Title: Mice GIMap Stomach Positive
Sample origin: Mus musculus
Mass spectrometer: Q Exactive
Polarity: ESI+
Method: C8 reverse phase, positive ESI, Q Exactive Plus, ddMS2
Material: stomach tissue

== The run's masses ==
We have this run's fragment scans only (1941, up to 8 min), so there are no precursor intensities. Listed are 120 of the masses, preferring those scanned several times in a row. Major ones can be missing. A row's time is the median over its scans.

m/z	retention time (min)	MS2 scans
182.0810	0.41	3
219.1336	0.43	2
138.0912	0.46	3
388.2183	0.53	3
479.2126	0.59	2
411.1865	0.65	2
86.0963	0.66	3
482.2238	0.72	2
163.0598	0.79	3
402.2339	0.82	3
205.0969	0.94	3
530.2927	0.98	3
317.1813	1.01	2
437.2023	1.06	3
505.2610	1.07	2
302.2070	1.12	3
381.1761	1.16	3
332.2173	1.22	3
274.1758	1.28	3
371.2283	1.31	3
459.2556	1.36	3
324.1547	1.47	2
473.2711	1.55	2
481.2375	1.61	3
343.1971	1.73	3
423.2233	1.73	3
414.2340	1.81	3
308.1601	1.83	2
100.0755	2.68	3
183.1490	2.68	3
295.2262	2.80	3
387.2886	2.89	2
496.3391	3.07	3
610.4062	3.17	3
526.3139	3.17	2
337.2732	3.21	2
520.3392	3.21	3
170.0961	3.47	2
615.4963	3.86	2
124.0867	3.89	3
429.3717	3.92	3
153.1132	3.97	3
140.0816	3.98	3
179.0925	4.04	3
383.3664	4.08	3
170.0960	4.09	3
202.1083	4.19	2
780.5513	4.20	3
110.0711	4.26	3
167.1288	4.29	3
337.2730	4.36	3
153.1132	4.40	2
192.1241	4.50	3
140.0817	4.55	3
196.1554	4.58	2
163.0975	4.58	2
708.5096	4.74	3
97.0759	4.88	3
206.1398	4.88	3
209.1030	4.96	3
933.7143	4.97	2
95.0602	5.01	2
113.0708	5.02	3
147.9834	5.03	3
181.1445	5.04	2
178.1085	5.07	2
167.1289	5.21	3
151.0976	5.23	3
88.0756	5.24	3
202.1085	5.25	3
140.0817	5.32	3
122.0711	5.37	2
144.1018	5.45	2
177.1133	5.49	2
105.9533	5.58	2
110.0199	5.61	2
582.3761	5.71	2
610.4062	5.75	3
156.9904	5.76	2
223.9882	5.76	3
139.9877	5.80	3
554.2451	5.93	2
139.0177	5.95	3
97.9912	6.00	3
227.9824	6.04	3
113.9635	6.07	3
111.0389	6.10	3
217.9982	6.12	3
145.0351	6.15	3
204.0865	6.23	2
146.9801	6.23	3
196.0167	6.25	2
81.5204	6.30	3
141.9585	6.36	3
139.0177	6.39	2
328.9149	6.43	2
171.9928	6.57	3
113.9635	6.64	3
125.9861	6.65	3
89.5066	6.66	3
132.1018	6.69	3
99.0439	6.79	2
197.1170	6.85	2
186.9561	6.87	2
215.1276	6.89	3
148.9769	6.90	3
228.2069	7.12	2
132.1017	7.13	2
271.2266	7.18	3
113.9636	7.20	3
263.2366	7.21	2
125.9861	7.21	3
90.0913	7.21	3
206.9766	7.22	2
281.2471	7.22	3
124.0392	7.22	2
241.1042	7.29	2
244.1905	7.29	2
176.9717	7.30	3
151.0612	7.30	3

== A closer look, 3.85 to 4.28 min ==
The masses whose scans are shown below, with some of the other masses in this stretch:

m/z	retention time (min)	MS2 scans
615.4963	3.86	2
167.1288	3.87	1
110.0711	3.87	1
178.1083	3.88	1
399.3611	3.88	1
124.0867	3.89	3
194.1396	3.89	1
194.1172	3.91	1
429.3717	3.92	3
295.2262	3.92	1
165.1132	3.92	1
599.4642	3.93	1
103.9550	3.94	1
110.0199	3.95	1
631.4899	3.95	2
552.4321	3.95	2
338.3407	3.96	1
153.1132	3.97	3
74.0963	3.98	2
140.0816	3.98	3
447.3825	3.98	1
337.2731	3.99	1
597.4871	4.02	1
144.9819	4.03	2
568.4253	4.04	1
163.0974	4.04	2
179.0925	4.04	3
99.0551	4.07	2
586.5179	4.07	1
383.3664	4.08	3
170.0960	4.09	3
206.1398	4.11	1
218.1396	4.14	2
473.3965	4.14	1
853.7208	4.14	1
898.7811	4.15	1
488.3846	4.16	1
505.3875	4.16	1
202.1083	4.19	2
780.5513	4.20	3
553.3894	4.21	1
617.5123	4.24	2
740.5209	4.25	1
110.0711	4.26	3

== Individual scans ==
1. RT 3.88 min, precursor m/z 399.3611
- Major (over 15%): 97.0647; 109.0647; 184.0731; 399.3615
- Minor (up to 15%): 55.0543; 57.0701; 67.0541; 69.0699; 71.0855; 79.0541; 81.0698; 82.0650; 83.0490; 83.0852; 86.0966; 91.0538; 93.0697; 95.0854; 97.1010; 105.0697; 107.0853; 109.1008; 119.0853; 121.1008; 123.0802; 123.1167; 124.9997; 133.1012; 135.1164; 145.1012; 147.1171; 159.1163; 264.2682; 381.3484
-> [M+H]+ of C28H46O; best candidate, uncertain: campest-4-en-3-one, CC(C)C(C)CCC(C)C1CCC2C3CCC4=CC(=O)CCC4(C)C3CCC12C.
Possible structures for C28H46O [M+H]+ (probability):
- 0.68 campest-4-en-3-one, CC(C)C(C)CCC(C)C1CCC2C3CCC4=CC(=O)CCC4(C)C3CCC12C
- 0.03 CCC(C)CCCC(C)C1CCC2C3CCC4=CC(=O)CCC4(C)C3CCC12C
- 0.29 other
Peak formulas, by exact mass:
- 399.3615 precursor
- 145.1012 C11H13+
- 123.0802 C8H11O+
- 109.1008 C8H13+
- 109.0647 C7H9O+
- 107.0853 C8H11+
- 97.1010 C7H13+
- 97.0647 C6H9O+
- 95.0854 C7H11+
- 93.0697 C7H9+
- 83.0852 C6H11+
- 83.0490 C5H7O+
- 81.0698 C6H9+
- 79.0541 C6H7+
- 71.0855 C5H11+
- 69.0699 C5H9+
- 67.0541 C5H7+
- 57.0701 C4H9+
- 55.0543 C4H7+

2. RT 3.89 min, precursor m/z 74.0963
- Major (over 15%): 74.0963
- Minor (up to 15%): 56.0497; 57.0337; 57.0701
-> Ion formula probably C4H12N+.

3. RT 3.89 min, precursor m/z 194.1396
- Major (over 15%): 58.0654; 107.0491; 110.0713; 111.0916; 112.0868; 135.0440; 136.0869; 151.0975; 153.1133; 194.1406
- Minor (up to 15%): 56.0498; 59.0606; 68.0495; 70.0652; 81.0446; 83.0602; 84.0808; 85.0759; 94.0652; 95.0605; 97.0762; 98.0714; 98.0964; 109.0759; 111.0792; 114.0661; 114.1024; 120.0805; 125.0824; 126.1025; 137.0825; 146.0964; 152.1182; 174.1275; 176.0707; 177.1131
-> Ion formula probably C9H16N5+.
Peak formulas, by exact mass:
- 194.1406 precursor
- 153.1133 C7H13N4+
- 152.1182 C8H14N3+
- 151.0975 C7H11N4+
- 137.0825 C6H9N4+
- 136.0869 C7H10N3+
- 126.1025 C6H12N3+
- 125.0824 C5H9N4+
- 114.1024 C5H12N3+
- 112.0868 C5H10N3+
- 111.0916 C6H11N2+
- 110.0713 C5H8N3+
- 109.0759 C6H9N2+
- 98.0964 C6H12N+
- 98.0714 C4H8N3+
- 97.0762 C5H9N2+
- 95.0605 C5H7N2+
- 94.0652 C6H8N+
- 85.0759 C4H9N2+
- 84.0808 C5H10N+
- 83.0602 C4H7N2+
- 81.0446 C4H5N2+
- 70.0652 C4H8N+
- 68.0495 C4H6N+
- 59.0606 C2H7N2+
- 58.0654 C3H8N+
- 56.0498 C3H6N+

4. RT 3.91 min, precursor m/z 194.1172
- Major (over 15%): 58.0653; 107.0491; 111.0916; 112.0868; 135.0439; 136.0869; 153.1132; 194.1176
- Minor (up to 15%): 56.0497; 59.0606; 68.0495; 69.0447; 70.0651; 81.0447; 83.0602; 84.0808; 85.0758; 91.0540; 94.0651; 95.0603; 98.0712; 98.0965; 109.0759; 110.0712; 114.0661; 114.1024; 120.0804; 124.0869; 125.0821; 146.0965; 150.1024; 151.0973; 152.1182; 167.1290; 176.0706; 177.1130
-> Likely formula C11H15NO2 ([M+H]+, ion C11H16NO2+).
Peak formulas, by exact mass:
- 194.1176 precursor
- 146.0965 C10H12N+
- 135.0439 C8H7O2+
- 120.0804 C8H10N+
- 107.0491 C7H7O+
- 98.0965 C6H12N+
- 94.0651 C6H8N+
- 91.0540 C7H7+
- 84.0808 C5H10N+
- 70.0651 C4H8N+
- 68.0495 C4H6N+
- 58.0653 C3H8N+
- 56.0497 C3H6N+

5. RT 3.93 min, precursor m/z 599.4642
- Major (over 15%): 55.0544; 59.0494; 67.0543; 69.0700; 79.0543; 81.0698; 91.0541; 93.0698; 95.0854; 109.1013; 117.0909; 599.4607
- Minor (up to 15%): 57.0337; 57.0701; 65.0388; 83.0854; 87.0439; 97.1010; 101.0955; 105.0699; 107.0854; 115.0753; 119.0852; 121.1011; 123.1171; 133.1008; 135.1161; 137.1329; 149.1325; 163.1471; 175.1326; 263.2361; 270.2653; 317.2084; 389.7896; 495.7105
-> Ion formula probably C36H64NaO5+.
Peak formulas, by exact mass:
- 599.4607 precursor
- 317.2084 C18H30NaO3+
- 263.2361 C18H31O+
- 175.1326 C9H19O3+
- 123.1171 C9H15+
- 121.1011 C9H13+
- 119.0852 C9H11+
- 117.0909 C6H13O2+
- 115.0753 C6H11O2+
- 109.1013 C8H13+
- 107.0854 C8H11+
- 105.0699 C8H9+
- 97.1010 C7H13+
- 95.0854 C7H11+
- 93.0698 C7H9+
- 91.0541 C7H7+
- 87.0439 C4H7O2+
- 83.0854 C6H11+
- 81.0698 C6H9+
- 79.0543 C6H7+
- 69.0700 C5H9+
- 67.0543 C5H7+
- 59.0494 C3H7O+
- 57.0701 C4H9+
- 57.0337 C3H5O+
- 55.0544 C4H7+

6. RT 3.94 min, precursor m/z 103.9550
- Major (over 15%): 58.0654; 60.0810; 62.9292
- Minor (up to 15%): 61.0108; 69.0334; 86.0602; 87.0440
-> Unknown.

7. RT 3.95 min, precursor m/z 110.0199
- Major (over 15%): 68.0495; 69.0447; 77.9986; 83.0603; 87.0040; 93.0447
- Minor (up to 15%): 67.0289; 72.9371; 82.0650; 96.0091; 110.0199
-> Not annotated.

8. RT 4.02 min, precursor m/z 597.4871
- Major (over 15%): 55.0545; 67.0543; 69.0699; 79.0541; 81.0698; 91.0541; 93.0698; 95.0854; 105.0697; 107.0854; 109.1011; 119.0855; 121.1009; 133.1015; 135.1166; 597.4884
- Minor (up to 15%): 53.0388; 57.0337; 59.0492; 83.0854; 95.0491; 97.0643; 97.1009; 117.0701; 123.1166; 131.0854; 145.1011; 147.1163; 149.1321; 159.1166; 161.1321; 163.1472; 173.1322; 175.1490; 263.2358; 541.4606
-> Ion formula probably C39H65O4+.
Peak formulas, by exact mass:
- 597.4884 precursor
- 173.1322 C13H17+
- 161.1321 C12H17+
- 159.1166 C12H15+
- 147.1163 C11H15+
- 145.1011 C11H13+
- 135.1166 C10H15+
- 133.1015 C10H13+
- 131.0854 C10H11+
- 123.1166 C9H15+
- 121.1009 C9H13+
- 119.0855 C9H11+
- 117.0701 C9H9+
- 109.1011 C8H13+
- 107.0854 C8H11+
- 105.0697 C8H9+
- 97.1009 C7H13+
- 95.0854 C7H11+
- 93.0698 C7H9+
- 91.0541 C7H7+
- 83.0854 C6H11+
- 81.0698 C6H9+
- 79.0541 C6H7+
- 69.0699 C5H9+
- 67.0543 C5H7+
- 59.0492 C3H7O+
- 55.0545 C4H7+

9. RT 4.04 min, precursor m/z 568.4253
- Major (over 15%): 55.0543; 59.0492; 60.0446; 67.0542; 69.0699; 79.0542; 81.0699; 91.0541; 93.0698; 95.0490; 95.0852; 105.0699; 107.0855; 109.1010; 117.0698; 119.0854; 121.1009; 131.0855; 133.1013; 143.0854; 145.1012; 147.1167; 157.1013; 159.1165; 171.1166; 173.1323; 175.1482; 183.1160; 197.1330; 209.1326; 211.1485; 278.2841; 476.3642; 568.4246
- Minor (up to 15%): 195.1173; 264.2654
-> Low-mass fragments fit 173.1323 C13H17+, 171.1166 C13H15+, 159.1165 C12H15+, 157.1013 C12H13+, 147.1167 C11H15+, 145.1012 C11H13+, 143.0854 C11H11+, 133.1013 C10H13+, 131.0855 C10H11+, 121.1009 C9H13+, 119.0854 C9H11+, 117.0698 C9H9+, 109.1010 C8H13+, 107.0855 C8H11+, 105.0699 C8H9+, 95.0852 C7H11+, 95.0490 C6H7O+, 93.0698 C7H9+, 91.0541 C7H7+, 81.0699 C6H9+, 79.0542 C6H7+, 69.0699 C5H9+, 67.0542 C5H7+, 60.0446 C2H6NO+, 59.0492 C3H7O+, 55.0543 C4H7+. Commonly read as 91.0541 (benzyl or tropylium), though other structures fit. Candidate ion formulas, none certain: C38H54N3O+ 0.44.

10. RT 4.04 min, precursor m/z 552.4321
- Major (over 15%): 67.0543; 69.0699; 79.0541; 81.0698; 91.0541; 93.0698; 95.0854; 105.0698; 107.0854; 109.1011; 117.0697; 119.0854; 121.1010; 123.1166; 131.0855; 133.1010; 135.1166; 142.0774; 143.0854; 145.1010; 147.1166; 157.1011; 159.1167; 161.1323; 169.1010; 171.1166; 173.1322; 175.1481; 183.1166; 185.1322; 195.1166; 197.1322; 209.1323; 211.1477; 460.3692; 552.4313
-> Low-mass fragments fit 173.1322 C13H17+, 171.1166 C13H15+, 169.1010 C13H13+, 161.1323 C12H17+, 159.1167 C12H15+, 157.1011 C12H13+, 147.1166 C11H15+, 145.1010 C11H13+, 143.0854 C11H11+, 135.1166 C10H15+, 133.1010 C10H13+, 131.0855 C10H11+, 123.1166 C9H15+, 121.1010 C9H13+, 119.0854 C9H11+, 117.0697 C9H9+, 109.1011 C8H13+, 107.0854 C8H11+, 105.0698 C8H9+, 95.0854 C7H11+, 93.0698 C7H9+, 91.0541 C7H7+, 81.0698 C6H9+, 79.0541 C6H7+, 69.0699 C5H9+, 67.0543 C5H7+. Commonly read as 91.0541 (benzyl or tropylium), though other structures fit. Candidate ion formulas, none certain: C37H59ClN+ 0.09.

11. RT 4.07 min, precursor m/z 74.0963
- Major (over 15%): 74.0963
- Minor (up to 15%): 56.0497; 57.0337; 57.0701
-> Ion formula probably C4H12N+.

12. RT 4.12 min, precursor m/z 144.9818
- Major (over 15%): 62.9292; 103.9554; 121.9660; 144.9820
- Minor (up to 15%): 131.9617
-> Reads as inorganic or metal-containing ion.

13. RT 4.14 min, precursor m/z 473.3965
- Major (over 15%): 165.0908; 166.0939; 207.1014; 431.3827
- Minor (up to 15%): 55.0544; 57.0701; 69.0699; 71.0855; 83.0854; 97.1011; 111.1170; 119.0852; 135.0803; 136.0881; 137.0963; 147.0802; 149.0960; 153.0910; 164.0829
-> Tentatively alpha-TOCHOPHERYL ACETATE, CC(=O)Oc1c(C)c(C)c2c(c1C)CCC(C)(CCCC(C)CCCC(C)CCCC(C)C)O2 or a related isomer (C31H52O3, [M+H]+). Likely class: Prenol lipids.
Peak formulas, by exact mass:
- 207.1014 C12H15O3+
- 165.0908 C10H13O2+
- 164.0829 C10H12O2+•
- 153.0910 C9H13O2+
- 149.0960 C10H13O+
- 147.0802 C10H11O+
- 137.0963 C9H13O+
- 135.0803 C9H11O+
- 111.1170 C8H15+
- 97.1011 C7H13+
- 83.0854 C6H11+
- 71.0855 C5H11+
- 69.0699 C5H9+
- 57.0701 C4H9+
- 55.0544 C4H7+

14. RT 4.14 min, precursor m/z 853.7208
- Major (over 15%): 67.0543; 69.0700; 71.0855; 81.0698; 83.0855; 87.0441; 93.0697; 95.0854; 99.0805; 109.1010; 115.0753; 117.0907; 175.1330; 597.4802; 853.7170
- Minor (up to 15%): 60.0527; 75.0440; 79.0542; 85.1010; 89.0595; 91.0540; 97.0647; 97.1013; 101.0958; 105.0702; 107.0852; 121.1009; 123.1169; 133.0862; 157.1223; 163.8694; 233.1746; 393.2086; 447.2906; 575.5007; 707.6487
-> Low-mass fragments fit 157.1223 C9H17O2+, 133.0862 C6H13O3+, 123.1169 C9H15+, 121.1009 C9H13+, 117.0907 C6H13O2+, 115.0753 C6H11O2+, 109.1010 C8H13+, 107.0852 C8H11+, 105.0702 C8H9+, 101.0958 C6H13O+, 99.0805 C6H11O+, 97.1013 C7H13+, 97.0647 C6H9O+, 95.0854 C7H11+, 93.0697 C7H9+, 91.0540 C7H7+, 89.0595 C4H9O2+, 87.0441 C4H7O2+, 85.1010 C6H13+, 83.0855 C6H11+, 81.0698 C6H9+, 79.0542 C6H7+, 75.0440 C3H7O2+, 71.0855 C5H11+, 69.0700 C5H9+, 67.0543 C5H7+. Commonly read as 89.0595 (polyethylene glycol unit), though other structures fit.

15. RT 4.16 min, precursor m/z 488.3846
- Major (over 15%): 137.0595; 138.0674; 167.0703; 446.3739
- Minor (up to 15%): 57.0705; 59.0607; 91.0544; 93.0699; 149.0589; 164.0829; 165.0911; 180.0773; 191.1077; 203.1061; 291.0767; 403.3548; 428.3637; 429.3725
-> Neutral losses: C2H2O to 446.3739. Low-mass fragments fit 167.0703 C9H11O3+, 165.0911 C10H13O2+, 137.0595 C8H9O2+. Candidate ion formulas, none certain: C29H50N3O3+ 0.13; C27H55NO4P+ 0.10.

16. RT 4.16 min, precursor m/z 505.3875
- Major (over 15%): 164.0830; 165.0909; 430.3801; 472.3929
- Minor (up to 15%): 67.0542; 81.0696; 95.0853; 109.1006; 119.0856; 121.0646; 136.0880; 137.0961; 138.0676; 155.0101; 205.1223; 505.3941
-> Ion formula probably C31H53O5+.
Peak formulas, by exact mass:
- 505.3941 precursor
- 430.3801 C29H50O2+•
- 205.1223 C13H17O2+
- 165.0909 C10H13O2+
- 164.0830 C10H12O2+•
- 137.0961 C9H13O+
- 121.0646 C8H9O+

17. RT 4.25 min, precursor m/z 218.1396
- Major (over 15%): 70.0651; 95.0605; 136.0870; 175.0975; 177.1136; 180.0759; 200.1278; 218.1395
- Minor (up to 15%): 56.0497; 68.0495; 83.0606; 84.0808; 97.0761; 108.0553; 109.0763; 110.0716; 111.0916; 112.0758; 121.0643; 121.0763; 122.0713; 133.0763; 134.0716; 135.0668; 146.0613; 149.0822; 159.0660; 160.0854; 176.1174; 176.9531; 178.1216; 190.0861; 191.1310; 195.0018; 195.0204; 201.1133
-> Ion formula probably C11H16N5+. A better scan would help confirm this.
Peak formulas, by exact mass:
- 218.1395 precursor
- 201.1133 C11H13N4+
- 178.1216 C9H14N4+•
- 176.1174 C10H14N3+
- 175.0975 C9H11N4+
- 159.0660 C8H7N4+
- 149.0822 C7H9N4+
- 136.0870 C7H10N3+
- 135.0668 C6H7N4+
- 134.0716 C7H8N3+
- 133.0763 C8H9N2+
- 122.0713 C6H8N3+
- 121.0763 C7H9N2+
- 121.0643 C6H7N3+•
- 111.0916 C6H11N2+
- 110.0716 C5H8N3+
- 109.0763 C6H9N2+
- 108.0553 C5H6N3+
- 97.0761 C5H9N2+
- 95.0605 C5H7N2+
- 84.0808 C5H10N+
- 83.0606 C4H7N2+
- 70.0651 C4H8N+
- 68.0495 C4H6N+
- 56.0497 C3H6N+

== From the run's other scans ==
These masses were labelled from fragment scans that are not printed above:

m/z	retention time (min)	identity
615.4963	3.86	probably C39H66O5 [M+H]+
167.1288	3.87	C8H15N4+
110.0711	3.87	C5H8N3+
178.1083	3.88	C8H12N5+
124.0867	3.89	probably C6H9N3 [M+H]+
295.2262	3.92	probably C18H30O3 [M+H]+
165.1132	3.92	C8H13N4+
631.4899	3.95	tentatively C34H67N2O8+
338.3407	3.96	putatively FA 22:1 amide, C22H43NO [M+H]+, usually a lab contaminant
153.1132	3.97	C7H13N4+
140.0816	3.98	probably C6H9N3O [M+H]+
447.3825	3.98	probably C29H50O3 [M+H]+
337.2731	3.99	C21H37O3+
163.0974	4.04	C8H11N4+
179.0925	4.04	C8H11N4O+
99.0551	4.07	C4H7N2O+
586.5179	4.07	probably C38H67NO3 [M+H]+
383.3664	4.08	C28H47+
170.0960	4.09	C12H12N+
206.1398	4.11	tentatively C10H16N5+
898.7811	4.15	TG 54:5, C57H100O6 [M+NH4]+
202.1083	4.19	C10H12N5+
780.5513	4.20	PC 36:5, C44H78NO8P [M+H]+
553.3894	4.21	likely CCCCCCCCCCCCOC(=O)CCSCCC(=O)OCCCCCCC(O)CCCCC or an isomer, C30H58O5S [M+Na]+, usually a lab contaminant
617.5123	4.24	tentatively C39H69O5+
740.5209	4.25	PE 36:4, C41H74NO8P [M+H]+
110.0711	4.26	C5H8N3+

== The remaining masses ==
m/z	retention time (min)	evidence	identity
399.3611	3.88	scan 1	tentatively campest-4-en-3-one, C28H46O [M+H]+
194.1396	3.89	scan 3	tentatively C9H16N5+
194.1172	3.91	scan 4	probably C11H15NO2 [M+H]+
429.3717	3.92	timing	probably [M+H-H2O]+ of the molecule that gives 447.3825 (C29H50O3)
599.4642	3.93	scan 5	tentatively C36H64NaO5+
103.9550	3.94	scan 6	unknown
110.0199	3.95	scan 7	unknown
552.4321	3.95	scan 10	unknown
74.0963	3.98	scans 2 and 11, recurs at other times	tentatively C4H12N+ (perhaps background, or a peak's tail)
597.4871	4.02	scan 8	tentatively C39H65O4+
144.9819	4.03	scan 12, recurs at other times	probably an inorganic or metal-containing ion (perhaps background, or a peak's tail)
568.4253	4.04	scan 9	unknown
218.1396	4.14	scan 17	tentatively C11H16N5+
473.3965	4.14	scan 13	tentatively alpha-TOCHOPHERYL ACETATE or an isomer, C31H52O3 [M+H]+
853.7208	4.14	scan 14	unknown
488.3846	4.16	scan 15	unknown
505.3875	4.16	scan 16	tentatively C31H53O5+

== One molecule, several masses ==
- At 3.98 min, 2 masses probably come from one molecule, C29H50O3: 447.3825 [M+H]+ and 429.3717 [M+H-H2O]+.